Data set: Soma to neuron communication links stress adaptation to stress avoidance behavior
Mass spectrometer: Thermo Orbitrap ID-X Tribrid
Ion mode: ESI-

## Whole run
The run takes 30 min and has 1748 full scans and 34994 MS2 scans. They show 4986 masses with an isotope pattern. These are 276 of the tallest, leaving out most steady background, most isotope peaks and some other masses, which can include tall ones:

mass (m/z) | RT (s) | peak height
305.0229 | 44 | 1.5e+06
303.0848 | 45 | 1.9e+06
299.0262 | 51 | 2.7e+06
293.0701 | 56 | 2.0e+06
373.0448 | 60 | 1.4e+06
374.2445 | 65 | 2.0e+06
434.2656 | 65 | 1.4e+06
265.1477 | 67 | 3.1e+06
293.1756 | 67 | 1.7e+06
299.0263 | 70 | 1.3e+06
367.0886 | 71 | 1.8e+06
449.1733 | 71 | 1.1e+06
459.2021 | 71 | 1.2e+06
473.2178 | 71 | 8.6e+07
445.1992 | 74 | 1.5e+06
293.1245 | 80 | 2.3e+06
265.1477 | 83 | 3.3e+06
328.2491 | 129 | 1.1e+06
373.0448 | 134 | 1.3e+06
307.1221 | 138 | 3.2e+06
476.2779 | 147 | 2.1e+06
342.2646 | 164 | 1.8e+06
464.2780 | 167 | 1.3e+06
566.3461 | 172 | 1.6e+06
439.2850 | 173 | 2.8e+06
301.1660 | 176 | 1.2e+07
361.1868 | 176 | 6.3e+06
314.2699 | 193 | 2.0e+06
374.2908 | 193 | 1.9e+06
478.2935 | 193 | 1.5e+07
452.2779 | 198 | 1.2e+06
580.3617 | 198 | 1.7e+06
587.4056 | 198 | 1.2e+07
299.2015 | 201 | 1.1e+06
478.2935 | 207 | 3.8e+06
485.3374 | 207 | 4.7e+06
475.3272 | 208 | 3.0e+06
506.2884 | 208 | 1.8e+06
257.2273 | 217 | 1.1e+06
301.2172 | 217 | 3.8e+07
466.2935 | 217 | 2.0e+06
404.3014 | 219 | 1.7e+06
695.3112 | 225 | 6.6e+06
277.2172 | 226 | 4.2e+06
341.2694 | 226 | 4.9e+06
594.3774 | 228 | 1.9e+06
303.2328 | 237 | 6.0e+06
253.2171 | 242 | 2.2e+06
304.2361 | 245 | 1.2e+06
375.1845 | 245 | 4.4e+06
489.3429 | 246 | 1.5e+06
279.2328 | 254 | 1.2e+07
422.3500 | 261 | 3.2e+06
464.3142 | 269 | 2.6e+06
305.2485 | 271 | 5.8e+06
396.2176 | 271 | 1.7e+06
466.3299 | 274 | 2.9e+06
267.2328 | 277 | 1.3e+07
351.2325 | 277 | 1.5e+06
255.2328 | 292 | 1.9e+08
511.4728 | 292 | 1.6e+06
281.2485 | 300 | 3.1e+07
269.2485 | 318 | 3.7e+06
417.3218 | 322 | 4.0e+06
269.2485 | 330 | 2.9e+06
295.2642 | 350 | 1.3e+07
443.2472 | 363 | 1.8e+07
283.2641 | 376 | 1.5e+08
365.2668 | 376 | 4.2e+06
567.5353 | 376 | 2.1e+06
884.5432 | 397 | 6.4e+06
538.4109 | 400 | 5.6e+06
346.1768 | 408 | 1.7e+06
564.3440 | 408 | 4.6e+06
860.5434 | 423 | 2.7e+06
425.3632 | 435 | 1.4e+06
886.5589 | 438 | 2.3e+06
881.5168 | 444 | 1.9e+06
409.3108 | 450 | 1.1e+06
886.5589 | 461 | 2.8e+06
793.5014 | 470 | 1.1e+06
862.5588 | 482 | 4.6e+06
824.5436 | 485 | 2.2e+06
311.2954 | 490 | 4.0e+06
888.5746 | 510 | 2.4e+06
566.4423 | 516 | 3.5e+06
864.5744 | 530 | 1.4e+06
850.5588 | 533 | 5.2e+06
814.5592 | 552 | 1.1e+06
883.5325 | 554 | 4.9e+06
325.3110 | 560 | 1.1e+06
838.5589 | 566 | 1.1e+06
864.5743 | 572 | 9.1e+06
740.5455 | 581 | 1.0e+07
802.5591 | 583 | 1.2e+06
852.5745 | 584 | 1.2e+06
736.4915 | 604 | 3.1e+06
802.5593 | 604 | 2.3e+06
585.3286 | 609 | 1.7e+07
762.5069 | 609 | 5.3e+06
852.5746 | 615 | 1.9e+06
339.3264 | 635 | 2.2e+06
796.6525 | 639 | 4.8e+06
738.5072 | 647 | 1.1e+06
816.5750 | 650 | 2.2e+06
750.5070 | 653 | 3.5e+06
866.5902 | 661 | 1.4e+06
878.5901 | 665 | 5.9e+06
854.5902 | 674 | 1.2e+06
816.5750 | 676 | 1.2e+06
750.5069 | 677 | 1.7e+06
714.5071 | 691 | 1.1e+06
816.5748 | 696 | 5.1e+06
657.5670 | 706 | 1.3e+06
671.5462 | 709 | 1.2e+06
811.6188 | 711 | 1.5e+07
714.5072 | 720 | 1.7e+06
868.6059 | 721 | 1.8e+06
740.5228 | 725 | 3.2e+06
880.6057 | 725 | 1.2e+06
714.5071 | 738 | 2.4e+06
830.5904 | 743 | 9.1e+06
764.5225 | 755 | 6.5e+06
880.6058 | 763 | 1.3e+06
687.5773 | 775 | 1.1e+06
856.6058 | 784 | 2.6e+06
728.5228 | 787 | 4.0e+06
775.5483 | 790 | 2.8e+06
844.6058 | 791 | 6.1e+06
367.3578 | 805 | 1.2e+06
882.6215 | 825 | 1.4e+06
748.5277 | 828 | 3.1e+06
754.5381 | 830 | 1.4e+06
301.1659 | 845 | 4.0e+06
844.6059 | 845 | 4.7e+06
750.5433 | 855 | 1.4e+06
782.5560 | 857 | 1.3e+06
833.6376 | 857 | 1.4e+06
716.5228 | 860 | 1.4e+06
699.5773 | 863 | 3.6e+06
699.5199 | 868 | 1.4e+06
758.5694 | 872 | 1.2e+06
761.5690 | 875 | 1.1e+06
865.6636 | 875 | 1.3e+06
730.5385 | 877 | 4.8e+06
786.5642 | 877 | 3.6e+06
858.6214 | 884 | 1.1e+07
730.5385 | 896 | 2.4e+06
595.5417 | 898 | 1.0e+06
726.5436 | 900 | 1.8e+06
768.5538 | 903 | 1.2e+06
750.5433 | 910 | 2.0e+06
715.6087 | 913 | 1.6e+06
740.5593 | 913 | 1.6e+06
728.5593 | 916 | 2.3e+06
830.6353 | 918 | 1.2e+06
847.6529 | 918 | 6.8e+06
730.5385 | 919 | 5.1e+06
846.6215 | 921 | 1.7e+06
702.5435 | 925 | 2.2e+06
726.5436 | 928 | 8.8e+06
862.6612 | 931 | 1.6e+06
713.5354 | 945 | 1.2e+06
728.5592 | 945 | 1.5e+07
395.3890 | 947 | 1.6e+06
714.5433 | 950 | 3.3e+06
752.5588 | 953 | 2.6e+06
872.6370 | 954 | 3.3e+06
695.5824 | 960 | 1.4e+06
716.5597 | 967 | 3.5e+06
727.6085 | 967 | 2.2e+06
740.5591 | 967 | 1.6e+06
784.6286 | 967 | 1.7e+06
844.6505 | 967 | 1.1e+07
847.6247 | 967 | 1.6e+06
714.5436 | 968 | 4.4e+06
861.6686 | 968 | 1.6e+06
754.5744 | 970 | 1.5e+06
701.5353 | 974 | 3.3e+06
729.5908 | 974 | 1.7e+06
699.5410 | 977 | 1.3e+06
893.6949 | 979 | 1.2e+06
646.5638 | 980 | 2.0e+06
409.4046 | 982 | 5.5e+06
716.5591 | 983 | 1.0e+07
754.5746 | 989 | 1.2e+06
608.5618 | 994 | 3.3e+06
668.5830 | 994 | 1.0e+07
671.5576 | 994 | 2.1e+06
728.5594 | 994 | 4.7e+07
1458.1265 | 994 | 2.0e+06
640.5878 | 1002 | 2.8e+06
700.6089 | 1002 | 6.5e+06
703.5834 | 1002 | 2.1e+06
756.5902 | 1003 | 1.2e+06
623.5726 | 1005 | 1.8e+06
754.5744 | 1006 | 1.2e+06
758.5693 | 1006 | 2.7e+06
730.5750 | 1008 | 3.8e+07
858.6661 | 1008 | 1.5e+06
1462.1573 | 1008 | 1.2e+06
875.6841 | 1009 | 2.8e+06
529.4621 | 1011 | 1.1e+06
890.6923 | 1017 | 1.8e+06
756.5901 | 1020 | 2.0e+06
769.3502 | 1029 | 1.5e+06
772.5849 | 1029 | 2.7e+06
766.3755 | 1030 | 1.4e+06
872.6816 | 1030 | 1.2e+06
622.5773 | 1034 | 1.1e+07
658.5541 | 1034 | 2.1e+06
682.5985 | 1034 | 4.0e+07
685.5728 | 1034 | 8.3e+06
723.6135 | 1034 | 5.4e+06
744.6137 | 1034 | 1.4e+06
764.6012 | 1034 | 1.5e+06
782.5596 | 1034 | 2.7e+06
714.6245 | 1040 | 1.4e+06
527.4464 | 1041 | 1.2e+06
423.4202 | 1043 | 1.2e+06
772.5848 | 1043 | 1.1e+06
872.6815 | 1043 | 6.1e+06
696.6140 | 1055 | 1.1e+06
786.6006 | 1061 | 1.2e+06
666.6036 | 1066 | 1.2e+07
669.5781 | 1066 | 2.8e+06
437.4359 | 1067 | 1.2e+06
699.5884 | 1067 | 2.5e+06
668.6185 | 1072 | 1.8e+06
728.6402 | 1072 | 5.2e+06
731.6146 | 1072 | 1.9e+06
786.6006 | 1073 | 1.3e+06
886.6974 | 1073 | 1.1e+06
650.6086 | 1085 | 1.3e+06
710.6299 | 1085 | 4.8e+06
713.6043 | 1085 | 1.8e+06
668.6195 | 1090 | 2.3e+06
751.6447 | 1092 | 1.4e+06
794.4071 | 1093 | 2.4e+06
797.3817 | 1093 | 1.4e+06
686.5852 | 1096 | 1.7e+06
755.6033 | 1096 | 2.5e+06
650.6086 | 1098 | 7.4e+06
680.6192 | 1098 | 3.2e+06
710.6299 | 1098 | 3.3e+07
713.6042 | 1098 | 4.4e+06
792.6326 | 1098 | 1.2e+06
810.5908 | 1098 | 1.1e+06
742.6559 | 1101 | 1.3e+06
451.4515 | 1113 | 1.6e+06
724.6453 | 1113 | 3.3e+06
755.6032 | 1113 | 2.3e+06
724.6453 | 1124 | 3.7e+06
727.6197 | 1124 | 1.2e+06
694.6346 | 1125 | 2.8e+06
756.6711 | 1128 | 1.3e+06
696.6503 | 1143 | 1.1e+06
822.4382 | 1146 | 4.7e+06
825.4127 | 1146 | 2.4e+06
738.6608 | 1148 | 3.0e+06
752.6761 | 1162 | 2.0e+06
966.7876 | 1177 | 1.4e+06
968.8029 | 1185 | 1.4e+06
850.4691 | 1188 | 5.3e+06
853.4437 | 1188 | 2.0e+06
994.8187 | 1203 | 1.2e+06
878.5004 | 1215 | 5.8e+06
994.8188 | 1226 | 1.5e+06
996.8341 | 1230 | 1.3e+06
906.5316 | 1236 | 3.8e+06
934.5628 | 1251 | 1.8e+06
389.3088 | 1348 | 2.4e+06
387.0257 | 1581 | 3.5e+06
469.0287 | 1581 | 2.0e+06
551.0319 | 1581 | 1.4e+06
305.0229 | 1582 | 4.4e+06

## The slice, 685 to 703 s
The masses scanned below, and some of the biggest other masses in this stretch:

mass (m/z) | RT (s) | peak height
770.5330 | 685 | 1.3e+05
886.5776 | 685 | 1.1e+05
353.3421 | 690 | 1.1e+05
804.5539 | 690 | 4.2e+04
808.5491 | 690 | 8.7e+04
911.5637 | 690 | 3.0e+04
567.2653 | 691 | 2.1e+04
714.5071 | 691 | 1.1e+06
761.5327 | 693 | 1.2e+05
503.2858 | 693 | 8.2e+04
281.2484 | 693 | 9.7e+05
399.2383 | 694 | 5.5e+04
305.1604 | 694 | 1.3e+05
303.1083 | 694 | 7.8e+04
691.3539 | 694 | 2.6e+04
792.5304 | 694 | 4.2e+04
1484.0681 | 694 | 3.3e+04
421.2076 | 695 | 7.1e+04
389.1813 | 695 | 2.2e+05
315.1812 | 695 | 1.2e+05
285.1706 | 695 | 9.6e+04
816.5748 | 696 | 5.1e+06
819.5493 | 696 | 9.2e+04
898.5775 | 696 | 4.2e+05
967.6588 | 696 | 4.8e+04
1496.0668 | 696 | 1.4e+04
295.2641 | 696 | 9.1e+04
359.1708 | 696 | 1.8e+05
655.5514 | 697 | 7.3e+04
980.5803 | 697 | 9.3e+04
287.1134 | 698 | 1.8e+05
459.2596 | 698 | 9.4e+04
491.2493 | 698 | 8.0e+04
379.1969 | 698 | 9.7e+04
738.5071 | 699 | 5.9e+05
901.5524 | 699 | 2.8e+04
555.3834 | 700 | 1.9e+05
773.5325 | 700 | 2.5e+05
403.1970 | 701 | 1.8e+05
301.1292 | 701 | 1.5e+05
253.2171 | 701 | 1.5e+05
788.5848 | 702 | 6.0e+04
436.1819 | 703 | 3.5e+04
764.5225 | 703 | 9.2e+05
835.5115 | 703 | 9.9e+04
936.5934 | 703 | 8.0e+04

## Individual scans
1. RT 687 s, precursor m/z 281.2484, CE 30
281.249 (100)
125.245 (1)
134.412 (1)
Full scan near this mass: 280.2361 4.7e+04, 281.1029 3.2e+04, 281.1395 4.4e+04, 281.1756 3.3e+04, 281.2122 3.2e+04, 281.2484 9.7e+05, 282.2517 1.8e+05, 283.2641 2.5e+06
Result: Best ion formula, uncertain: C18H33O2-. This scan alone may not settle the call.

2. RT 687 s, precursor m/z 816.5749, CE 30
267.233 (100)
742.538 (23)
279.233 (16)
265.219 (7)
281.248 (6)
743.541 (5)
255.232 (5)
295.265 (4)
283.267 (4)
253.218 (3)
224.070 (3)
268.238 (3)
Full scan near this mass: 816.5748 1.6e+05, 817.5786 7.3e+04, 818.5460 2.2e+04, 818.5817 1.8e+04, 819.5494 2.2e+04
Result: phosphatidylcholine; PC 17:1_17:1; C42H80NO8P; [M+CH3COO]-. Double-bond positions are not determined.
Assigned peaks: 742.538 C41H77NO8P-; 281.248 C18H33O2-; 279.233 C18H31O2-; 267.233 C17H31O2-; 255.232 C16H31O2-

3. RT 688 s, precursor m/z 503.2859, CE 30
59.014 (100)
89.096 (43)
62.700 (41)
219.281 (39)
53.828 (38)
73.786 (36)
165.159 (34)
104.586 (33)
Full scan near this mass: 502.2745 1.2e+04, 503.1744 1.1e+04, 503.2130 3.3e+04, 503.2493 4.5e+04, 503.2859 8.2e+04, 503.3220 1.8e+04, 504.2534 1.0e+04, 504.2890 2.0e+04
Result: Best ion formula, uncertain: C25H43O10-. Another ion of the same compound would help confirm this. Some main peaks are unassigned, so the spectrum may be mixed. The spectrum may be mixed.

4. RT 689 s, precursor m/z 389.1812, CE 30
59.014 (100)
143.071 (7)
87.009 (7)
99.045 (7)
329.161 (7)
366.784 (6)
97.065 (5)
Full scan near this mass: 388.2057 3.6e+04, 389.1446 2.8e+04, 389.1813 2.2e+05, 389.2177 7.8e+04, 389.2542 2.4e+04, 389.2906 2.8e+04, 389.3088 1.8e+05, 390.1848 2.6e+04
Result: Ion formula C18H29O9-; adduct and structure open. Confidence 0.98.
Assigned peaks: 329.161 C16H25O7-; 143.071 C7H11O3-; 99.045 C5H7O2-; 97.065 C6H9O-; 87.009 C3H3O3-; 59.014 C2H3O2-

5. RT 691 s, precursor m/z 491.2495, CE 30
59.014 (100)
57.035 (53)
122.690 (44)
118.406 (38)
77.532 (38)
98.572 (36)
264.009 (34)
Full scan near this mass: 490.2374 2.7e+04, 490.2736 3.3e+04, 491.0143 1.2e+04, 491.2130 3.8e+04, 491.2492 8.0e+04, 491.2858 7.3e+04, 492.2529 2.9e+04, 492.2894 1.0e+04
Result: Best ion formula, uncertain: C23H39O11-. This scan alone may not settle the call. The spectrum may be mixed.

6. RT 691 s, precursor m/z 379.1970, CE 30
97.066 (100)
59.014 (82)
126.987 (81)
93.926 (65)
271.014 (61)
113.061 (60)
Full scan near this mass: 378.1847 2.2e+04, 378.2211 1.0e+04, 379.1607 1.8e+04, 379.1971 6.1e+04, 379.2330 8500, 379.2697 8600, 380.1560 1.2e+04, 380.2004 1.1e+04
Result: Best ion formula, uncertain: C17H31O9-. This scan alone may not settle the call. Confidence 0.87.
Assigned peaks: 113.061 C6H9O2-; 97.066 C6H9O-; 59.014 C2H3O2-

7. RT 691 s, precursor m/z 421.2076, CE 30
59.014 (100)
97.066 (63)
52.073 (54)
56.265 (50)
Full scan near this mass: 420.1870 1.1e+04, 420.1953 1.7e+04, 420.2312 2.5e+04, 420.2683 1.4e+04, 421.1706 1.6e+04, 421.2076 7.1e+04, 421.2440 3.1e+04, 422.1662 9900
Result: Best ion formula, uncertain: C19H33O10-. This scan alone may not settle the call. Confidence 0.88.
Assigned peaks: 97.066 C6H9O-; 59.014 C2H3O2-

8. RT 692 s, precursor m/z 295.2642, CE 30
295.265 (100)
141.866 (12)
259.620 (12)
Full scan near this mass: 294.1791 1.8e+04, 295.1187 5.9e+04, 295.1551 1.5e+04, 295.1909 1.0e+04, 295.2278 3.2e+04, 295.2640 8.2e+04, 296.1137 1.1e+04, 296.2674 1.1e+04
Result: Best ion formula, uncertain: C19H35O2-. This scan alone may not settle the call. The spectrum may be mixed.

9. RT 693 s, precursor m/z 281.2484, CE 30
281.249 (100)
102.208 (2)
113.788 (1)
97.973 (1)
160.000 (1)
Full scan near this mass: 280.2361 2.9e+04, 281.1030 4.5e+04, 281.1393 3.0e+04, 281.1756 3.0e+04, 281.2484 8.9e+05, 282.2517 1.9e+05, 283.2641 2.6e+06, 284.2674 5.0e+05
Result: Best ion formula, uncertain: C18H33O2-. Another ion of the same compound would help confirm this.

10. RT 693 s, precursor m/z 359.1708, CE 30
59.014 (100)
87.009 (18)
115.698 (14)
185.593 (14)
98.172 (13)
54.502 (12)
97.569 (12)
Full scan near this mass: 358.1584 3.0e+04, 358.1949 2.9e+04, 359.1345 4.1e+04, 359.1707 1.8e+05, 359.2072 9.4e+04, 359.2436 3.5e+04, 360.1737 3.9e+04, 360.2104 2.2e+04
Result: Ion formula C17H27O8-; adduct and structure open. Confidence 0.97.
Assigned peaks: 87.009 C3H3O3-; 59.014 C2H3O2-

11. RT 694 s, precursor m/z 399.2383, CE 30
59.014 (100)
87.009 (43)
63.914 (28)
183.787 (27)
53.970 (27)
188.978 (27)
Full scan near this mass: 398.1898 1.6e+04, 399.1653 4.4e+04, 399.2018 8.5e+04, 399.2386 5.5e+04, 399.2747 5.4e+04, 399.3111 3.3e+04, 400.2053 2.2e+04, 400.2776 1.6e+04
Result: Best ion formula, uncertain: C21H35O7-. Confidence 0.79. The spectrum may be mixed.
Assigned peaks: 87.009 C3H3O3-; 59.014 C2H3O2-

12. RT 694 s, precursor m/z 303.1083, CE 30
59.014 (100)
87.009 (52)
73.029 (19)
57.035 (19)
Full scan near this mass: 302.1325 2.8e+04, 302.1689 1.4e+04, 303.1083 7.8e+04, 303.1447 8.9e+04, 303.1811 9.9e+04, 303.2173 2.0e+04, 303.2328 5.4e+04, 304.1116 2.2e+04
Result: Ion formula C13H19O8-; adduct and structure open. This scan alone may not settle the call. Confidence 0.91. The spectrum may be mixed.
Assigned peaks: 87.009 C3H3O3-; 73.029 C3H5O2-; 59.014 C2H3O2-; 57.035 C3H5O-

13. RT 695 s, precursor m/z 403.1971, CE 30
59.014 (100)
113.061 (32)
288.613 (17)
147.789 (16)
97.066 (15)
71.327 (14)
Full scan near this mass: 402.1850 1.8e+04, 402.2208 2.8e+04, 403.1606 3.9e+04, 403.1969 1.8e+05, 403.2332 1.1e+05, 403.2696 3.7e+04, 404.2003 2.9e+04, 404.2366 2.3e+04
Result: Ion formula C19H31O9-; adduct and structure open. Confidence 0.99. The spectrum may be mixed.
Assigned peaks: 113.061 C6H9O2-; 97.066 C6H9O-; 59.014 C2H3O2-

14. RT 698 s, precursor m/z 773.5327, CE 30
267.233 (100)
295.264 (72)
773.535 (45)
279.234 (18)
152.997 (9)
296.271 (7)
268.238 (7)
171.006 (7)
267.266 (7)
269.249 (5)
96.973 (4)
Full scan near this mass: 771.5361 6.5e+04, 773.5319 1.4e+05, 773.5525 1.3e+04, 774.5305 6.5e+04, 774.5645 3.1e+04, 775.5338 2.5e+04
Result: Level 3: PG 17:1_19:1 | C42H79O10P | [M-H]-.
Assigned peaks: 773.535 C42H78O10P- (precursor); 295.264 C19H35O2-; 279.234 C18H31O2-; 269.249 C17H33O2-; 267.233 C17H31O2-; 171.006 C3H8O6P-

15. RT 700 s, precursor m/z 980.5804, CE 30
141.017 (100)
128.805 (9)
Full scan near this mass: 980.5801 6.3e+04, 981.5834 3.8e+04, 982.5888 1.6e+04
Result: Best ion formula, uncertain: C50H86F3NO12P-. Another ion of the same compound would help confirm this. Confidence 0.59.
Assigned peaks: 141.017 C4H4F3O2-

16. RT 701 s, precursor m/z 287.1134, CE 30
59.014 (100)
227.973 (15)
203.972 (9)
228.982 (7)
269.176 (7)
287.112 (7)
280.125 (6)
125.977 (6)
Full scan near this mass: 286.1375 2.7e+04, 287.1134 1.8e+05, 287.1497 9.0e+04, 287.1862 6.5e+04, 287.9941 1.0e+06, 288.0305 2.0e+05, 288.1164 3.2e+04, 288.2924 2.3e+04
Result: Best ion formula, uncertain: C13H19O7-. This scan alone may not settle the call. Confidence 0.84. The spectrum may be mixed.
Assigned peaks: 287.112 C13H19O7- (precursor); 59.014 C2H3O2-

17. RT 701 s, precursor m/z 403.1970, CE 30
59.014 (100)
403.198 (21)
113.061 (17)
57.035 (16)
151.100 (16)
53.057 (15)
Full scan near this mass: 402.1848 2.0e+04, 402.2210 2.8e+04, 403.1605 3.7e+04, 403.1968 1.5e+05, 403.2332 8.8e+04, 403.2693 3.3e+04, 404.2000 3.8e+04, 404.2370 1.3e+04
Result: Best ion formula, uncertain: C19H31O9-. This scan alone may not settle the call. Confidence 0.83. The spectrum may be mixed.
Assigned peaks: 403.198 C19H31O9- (precursor); 113.061 C6H9O2-; 59.014 C2H3O2-; 57.035 C3H5O-

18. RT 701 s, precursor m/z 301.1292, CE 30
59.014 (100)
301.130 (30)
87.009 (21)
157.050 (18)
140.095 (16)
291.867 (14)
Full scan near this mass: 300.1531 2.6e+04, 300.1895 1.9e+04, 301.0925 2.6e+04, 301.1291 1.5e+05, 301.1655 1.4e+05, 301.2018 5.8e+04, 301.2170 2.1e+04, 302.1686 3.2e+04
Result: Ion formula C14H21O7-; adduct and structure open. This scan alone may not settle the call. Confidence 0.97. The spectrum may be mixed.
Assigned peaks: 301.130 C14H21O7- (precursor); 157.050 C7H9O4-; 87.009 C3H3O3-; 59.014 C2H3O2-

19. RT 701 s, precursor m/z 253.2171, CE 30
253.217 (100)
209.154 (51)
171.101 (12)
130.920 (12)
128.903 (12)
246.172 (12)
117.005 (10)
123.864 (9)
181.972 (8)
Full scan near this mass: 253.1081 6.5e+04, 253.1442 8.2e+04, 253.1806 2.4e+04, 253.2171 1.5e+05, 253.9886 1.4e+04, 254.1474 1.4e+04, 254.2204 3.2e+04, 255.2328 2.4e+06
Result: Tentatively the lipid FA 16:1 (C16H30O2, [M-H]-). The spectrum may be mixed.

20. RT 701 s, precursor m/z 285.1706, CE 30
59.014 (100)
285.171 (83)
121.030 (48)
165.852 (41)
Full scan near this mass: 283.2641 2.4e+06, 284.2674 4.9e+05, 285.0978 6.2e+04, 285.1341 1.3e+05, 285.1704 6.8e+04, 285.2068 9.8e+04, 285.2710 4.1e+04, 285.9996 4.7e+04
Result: Best ion formula, uncertain: C15H25O5-. Confidence 0.85. The spectrum may be mixed.
Assigned peaks: 285.171 C15H25O5- (precursor); 121.030 C7H5O2-; 59.014 C2H3O2-

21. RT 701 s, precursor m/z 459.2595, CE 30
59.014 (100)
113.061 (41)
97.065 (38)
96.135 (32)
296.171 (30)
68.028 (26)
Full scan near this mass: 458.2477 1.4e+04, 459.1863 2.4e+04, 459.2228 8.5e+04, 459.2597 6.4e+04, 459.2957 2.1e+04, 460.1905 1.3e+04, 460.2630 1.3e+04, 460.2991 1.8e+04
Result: Best ion formula, uncertain: C23H39O9-. Confidence 0.58. The spectrum may be mixed.
Assigned peaks: 113.061 C6H9O2-; 97.065 C6H9O-; 59.014 C2H3O2-

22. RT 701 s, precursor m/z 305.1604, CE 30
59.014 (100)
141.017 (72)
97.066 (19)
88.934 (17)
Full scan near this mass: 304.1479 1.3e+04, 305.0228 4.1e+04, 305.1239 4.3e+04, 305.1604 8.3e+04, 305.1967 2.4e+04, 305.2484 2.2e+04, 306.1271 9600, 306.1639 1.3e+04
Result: Best ion formula, uncertain: C14H25O7-. This scan alone may not settle the call. Confidence 0.89. The spectrum may be mixed.
Assigned peaks: 97.066 C6H9O-; 59.014 C2H3O2-

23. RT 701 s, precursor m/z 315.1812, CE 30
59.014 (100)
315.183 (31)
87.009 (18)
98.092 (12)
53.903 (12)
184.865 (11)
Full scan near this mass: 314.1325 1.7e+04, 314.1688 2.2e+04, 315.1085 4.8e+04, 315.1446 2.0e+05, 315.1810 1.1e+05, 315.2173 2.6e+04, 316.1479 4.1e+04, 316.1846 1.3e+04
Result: Best ion formula, uncertain: C16H27O6-. Confidence 0.87. The spectrum may be mixed.
Assigned peaks: 315.183 C16H27O6- (precursor); 87.009 C3H3O3-; 59.014 C2H3O2-

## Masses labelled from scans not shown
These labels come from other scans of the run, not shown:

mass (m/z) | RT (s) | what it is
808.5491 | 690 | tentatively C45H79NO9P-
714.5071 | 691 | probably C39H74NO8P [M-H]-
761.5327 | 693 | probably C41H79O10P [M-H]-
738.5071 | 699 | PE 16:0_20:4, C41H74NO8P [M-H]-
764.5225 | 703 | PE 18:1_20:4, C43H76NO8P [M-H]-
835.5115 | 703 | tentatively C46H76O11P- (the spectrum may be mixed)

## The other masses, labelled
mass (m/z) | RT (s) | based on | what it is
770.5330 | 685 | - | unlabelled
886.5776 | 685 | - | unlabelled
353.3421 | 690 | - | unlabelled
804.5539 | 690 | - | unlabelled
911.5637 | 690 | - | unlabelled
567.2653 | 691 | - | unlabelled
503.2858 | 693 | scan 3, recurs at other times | tentatively C25H43O10- (the spectrum may be mixed) (perhaps background, or a peak's tail)
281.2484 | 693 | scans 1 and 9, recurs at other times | tentatively C18H33O2- (perhaps background, or a peak's tail)
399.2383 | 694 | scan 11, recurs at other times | tentatively C21H35O7- (the spectrum may be mixed) (perhaps background, or a peak's tail)
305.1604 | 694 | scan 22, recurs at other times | tentatively C14H25O7- (the spectrum may be mixed) (perhaps background, or a peak's tail)
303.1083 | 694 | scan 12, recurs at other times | probably C13H19O8- (the spectrum may be mixed) (perhaps background, or a peak's tail)
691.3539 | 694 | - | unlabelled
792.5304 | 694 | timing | probably [M+Cl]- of the molecule that gives 816.5748 (PC 17:1_17:1)
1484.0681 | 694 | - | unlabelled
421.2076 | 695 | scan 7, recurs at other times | tentatively C19H33O10- (perhaps background, or a peak's tail)
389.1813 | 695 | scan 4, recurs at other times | C18H29O9- (perhaps background, or a peak's tail)
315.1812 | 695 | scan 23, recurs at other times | tentatively C16H27O6- (the spectrum may be mixed) (perhaps background, or a peak's tail)
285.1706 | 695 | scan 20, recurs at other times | tentatively C15H25O5- (the spectrum may be mixed) (perhaps background, or a peak's tail)
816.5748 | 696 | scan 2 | PC 17:1_17:1, C42H80NO8P [M+CH3COO]-
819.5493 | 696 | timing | probably [M+NO3]- of the molecule that gives 816.5748 (PC 17:1_17:1)
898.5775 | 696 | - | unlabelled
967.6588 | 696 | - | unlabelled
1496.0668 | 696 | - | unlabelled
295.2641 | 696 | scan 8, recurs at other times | tentatively C19H35O2- (the spectrum may be mixed) (perhaps background, or a peak's tail)
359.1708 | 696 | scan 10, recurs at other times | C17H27O8- (perhaps background, or a peak's tail)
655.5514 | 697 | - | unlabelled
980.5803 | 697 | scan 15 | tentatively C50H86F3NO12P-
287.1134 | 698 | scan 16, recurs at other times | tentatively C13H19O7- (the spectrum may be mixed) (perhaps background, or a peak's tail)
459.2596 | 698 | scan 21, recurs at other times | tentatively C23H39O9- (the spectrum may be mixed) (perhaps background, or a peak's tail)
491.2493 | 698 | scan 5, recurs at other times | tentatively C23H39O11- (the spectrum may be mixed) (perhaps background, or a peak's tail)
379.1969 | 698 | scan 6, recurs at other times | tentatively C17H31O9- (perhaps background, or a peak's tail)
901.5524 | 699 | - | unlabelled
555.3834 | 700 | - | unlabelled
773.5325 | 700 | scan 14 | PG 17:1_19:1 or its isomer BMP, C42H79O10P [M-H]-
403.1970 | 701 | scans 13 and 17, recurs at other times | C19H31O9- (the spectrum may be mixed) (perhaps background, or a peak's tail)
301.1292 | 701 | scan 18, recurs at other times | probably C14H21O7- (the spectrum may be mixed) (perhaps background, or a peak's tail)
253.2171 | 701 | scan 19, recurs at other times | tentatively FA 16:1, C16H30O2 [M-H]- (the spectrum may be mixed) (perhaps background, or a peak's tail)
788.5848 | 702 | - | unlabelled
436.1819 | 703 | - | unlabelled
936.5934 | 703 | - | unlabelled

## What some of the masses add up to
- At 696 s, 3 masses probably come from one molecule, PC 17:1_17:1 (C42H80NO8P): 816.5748 [M+CH3COO]-, 792.5304 [M+Cl]- and 819.5493 [M+NO3]-.